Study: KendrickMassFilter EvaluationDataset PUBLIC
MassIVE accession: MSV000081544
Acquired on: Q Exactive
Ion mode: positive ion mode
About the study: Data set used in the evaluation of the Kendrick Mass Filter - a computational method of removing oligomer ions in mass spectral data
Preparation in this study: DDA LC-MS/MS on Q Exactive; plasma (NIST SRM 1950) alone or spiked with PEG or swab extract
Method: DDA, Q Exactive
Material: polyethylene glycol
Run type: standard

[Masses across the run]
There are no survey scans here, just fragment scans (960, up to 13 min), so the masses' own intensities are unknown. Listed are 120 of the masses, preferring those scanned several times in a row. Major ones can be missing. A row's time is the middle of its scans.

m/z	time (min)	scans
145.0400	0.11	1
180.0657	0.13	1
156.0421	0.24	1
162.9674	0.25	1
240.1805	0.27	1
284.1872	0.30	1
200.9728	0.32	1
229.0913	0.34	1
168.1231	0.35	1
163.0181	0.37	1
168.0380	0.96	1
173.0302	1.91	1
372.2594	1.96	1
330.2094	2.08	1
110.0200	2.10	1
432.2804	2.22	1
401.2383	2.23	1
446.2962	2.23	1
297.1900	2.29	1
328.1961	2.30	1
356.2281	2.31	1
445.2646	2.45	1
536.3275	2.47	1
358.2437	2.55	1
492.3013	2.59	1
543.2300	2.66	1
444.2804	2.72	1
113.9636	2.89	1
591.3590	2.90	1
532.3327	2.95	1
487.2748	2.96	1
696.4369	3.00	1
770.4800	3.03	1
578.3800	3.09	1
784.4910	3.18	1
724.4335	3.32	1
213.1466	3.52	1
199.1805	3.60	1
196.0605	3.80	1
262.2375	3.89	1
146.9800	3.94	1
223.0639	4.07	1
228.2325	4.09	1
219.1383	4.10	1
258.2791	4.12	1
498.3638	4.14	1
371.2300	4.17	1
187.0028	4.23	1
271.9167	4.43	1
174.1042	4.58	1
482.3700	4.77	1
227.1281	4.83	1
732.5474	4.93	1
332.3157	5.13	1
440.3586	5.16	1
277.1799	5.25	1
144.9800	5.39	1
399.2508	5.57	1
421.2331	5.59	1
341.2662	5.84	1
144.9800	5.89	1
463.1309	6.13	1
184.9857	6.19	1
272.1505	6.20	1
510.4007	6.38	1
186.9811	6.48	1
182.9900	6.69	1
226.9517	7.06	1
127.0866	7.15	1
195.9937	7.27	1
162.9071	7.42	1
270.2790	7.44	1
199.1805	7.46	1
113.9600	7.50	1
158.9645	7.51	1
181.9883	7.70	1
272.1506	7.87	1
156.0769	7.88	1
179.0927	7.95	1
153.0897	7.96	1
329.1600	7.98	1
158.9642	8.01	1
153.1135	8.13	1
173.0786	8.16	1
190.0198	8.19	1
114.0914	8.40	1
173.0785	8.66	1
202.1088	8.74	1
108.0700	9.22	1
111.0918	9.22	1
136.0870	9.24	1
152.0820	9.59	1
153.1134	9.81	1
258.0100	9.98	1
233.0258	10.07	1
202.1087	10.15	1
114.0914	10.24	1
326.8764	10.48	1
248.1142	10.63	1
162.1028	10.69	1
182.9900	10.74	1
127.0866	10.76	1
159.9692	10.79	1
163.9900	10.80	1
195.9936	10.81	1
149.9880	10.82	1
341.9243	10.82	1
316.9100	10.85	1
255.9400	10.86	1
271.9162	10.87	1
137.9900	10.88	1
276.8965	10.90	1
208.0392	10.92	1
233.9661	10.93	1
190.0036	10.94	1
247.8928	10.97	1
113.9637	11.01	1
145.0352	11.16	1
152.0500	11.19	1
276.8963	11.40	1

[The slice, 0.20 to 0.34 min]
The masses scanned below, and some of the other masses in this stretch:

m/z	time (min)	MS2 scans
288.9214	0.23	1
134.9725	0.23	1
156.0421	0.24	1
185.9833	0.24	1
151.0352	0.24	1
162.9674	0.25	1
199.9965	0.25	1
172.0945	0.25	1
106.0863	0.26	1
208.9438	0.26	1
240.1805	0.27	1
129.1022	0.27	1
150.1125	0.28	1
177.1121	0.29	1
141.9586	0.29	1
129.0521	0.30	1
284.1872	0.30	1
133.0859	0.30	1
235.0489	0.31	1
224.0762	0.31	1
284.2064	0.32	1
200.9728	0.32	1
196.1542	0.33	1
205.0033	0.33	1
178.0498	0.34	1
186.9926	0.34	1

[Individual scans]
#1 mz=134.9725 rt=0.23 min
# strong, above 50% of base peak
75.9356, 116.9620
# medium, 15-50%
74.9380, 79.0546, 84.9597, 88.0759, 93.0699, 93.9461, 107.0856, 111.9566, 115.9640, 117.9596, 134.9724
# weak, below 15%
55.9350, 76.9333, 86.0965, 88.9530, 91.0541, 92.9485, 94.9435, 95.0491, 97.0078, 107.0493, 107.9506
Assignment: Likely inorganic or metal-containing ion. Estimated probability 0.80.

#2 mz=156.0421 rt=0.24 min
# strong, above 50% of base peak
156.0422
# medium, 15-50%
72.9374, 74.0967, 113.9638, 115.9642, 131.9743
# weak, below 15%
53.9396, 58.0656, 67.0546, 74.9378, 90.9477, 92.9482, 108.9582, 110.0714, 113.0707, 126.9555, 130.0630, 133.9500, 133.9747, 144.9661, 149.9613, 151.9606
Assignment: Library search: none. No formula scored well.

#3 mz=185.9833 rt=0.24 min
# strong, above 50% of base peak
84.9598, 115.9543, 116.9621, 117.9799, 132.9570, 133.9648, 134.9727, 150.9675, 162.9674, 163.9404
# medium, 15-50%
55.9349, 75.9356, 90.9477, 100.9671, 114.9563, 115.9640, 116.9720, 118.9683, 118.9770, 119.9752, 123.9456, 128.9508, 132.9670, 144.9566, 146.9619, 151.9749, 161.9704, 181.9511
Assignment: Likely inorganic or metal-containing ion. Estimated probability 0.80.

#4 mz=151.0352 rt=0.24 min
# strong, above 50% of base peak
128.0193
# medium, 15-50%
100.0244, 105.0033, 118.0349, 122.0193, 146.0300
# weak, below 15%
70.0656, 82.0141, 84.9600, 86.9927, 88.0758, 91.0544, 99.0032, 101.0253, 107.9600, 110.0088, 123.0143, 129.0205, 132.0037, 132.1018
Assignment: Likely magnesium adduct ion: MgC5H7N2O2+. Estimated probability 0.79.

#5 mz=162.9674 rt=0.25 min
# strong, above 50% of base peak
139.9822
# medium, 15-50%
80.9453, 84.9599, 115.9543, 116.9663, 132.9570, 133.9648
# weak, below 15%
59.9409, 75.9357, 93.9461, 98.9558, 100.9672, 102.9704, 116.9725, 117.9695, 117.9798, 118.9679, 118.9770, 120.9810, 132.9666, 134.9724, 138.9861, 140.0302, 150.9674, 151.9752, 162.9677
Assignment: Likely inorganic or metal-containing ion. Estimated probability 0.80.

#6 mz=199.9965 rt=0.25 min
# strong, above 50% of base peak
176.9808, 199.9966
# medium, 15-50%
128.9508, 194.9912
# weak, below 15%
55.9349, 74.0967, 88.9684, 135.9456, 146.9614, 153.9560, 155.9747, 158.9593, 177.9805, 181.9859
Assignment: Likely inorganic or metal-containing ion. Estimated probability 0.80.

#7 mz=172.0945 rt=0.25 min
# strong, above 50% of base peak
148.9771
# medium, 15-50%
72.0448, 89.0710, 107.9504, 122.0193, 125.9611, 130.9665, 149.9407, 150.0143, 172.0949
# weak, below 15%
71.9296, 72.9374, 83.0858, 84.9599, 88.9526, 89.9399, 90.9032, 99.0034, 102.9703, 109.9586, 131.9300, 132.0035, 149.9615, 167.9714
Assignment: The ion is C6H15NNaO3+. Another ion of the same compound would help confirm this. Some main peaks are unassigned, so the spectrum may be mixed.

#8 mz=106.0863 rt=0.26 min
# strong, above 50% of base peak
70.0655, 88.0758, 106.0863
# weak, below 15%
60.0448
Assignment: Putatively Diethanolamine (C4H11NO2, [M+H]+): OCCNCCO.
Peak assignments: 106.0863: C4H12NO2+ (precursor); 88.0758: C4H10NO+ (loss of H2O); 70.0655: C4H8N+ (loss of 2 H2O); 60.0448: C2H6NO+ (loss of C2H6O)

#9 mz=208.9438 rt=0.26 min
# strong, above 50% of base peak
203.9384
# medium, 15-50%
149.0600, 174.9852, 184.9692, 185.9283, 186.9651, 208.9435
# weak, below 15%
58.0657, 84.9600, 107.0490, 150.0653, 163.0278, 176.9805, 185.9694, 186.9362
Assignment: Likely inorganic or metal-containing ion. Estimated probability 0.80.

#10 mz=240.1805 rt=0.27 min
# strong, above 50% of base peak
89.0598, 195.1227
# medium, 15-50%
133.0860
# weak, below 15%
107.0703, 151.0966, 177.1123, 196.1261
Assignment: [M+NH4]+ of C10H22O5, probably 3,6,9,12-Tetraoxatetradecan-1-ol, CCOCCOCCOCCOCCO. Estimated probability 0.73. Likely class: Organooxygen compounds.
Possible structures for C10H22O5 [M+NH4]+ (probability): 0.73 3,6,9,12-Tetraoxatetradecan-1-ol, CCOCCOCCOCCOCCO; 0.27 other
Peak assignments: 195.1227: C8H19O5+ (loss of C2H7N); 177.1123: C8H17O4+; 151.0966: C6H15O4+ from *OCCOCCOCCO; 107.0703: C4H11O3+ from *OCCOCCO; 89.0598: C4H9O2+

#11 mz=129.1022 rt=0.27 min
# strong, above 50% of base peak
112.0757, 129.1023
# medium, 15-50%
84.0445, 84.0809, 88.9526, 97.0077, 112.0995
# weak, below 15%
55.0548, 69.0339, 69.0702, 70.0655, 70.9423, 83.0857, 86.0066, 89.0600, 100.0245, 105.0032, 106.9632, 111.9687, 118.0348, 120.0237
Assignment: C6H13N2O+; most likely C6H12N2O as [M+H]+. No structure assigned. Estimated probability 0.90.
Possible structures for C6H12N2O [M+H]+ (probability): 0.11 4-Piperidinecarboxamide, NC(=O)C1CCNCC1; 0.05 Nipecotamide, NC(=O)C1CCCNC1; 0.84 other
Peak assignments: 129.1023: C6H13N2O+ (precursor); 112.0757: C6H10NO+ (loss of NH3); 84.0809: C5H10N+ (loss of CH3NO); 84.0445: C4H6NO+ (loss of C2H7N); 69.0702: C5H9+ (loss of CH4N2O); 69.0339: C4H5O+ (loss of C2H8N2)

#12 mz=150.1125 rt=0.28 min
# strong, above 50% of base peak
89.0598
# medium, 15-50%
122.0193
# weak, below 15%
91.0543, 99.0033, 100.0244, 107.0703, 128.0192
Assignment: The ion is C6H16NO3+. Estimated probability 0.96.
Peak assignments: 107.0703: C4H11O3+ (loss of C2H5N); 89.0598: C4H9O2+ (loss of C2H7NO)

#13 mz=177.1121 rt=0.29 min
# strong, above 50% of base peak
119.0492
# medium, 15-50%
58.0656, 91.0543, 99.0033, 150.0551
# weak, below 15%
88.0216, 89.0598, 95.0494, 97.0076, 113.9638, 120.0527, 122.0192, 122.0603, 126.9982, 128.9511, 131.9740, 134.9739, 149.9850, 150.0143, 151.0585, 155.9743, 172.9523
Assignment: Best ion formula, uncertain: C8H17O4+. Some main peaks are unassigned, so the spectrum may be mixed.

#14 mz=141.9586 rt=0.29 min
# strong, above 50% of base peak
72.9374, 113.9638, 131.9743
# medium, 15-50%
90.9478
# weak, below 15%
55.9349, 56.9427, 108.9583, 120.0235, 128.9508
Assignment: Likely inorganic or metal-containing ion. Estimated probability 0.80.

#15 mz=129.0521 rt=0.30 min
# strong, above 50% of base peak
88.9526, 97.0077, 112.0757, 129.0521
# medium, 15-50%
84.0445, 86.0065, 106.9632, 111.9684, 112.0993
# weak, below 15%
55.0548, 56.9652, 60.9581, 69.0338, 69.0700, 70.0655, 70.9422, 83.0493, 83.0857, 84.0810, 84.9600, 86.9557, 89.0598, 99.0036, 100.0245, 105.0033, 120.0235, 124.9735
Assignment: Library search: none. No formula scored well. Fragments with one fitting formula: 84.0445 C4H6NO+.

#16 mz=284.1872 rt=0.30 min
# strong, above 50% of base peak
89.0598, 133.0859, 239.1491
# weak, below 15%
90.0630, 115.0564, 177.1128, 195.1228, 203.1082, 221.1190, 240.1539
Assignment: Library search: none. No formula scored well. Fragments with one fitting formula: 133.0859 C6H13O3+, 89.0598 C4H9O2+.

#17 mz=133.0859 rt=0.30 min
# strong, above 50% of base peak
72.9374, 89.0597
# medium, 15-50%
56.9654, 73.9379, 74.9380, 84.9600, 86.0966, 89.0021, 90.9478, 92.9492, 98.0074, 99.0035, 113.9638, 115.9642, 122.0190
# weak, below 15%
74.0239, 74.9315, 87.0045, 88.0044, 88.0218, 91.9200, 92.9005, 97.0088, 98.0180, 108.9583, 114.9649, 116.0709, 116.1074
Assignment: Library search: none. No formula scored well. Fragments with one fitting formula: 89.0597 C4H9O2+.

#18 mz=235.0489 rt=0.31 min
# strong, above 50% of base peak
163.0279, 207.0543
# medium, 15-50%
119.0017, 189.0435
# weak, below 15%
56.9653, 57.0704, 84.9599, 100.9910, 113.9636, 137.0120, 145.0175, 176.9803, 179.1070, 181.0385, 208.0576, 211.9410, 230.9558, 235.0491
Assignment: Likely metal adduct ion. Estimated probability 0.90.

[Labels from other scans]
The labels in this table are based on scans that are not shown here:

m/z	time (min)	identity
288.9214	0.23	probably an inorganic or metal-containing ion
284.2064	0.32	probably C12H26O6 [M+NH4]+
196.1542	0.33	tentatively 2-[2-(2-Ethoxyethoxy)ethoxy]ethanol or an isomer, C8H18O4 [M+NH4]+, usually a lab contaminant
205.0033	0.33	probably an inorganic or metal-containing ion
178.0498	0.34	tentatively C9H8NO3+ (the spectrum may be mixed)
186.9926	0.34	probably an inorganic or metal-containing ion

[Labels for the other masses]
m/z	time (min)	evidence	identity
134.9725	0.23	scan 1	probably an inorganic or metal-containing ion
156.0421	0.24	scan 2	unknown
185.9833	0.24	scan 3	probably an inorganic or metal-containing ion
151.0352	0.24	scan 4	probably a magnesium adduct ion
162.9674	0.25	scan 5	probably an inorganic or metal-containing ion
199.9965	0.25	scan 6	probably an inorganic or metal-containing ion
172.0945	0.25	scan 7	probably C6H15NNaO3+ (the spectrum may be mixed)
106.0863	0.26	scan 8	putatively Diethanolamine, C4H11NO2 [M+H]+, usually a lab contaminant
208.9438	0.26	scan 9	probably an inorganic or metal-containing ion
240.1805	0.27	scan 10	likely 3,6,9,12-Tetraoxatetradecan-1-ol, C10H22O5 [M+NH4]+, usually a lab contaminant
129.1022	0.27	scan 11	probably C6H12N2O [M+H]+
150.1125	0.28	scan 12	C6H16NO3+
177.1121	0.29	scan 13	tentatively C8H17O4+ (the spectrum may be mixed)
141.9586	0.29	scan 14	probably an inorganic or metal-containing ion
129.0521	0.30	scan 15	unknown
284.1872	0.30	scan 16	unknown
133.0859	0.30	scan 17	unknown
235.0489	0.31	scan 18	probably a metal adduct ion
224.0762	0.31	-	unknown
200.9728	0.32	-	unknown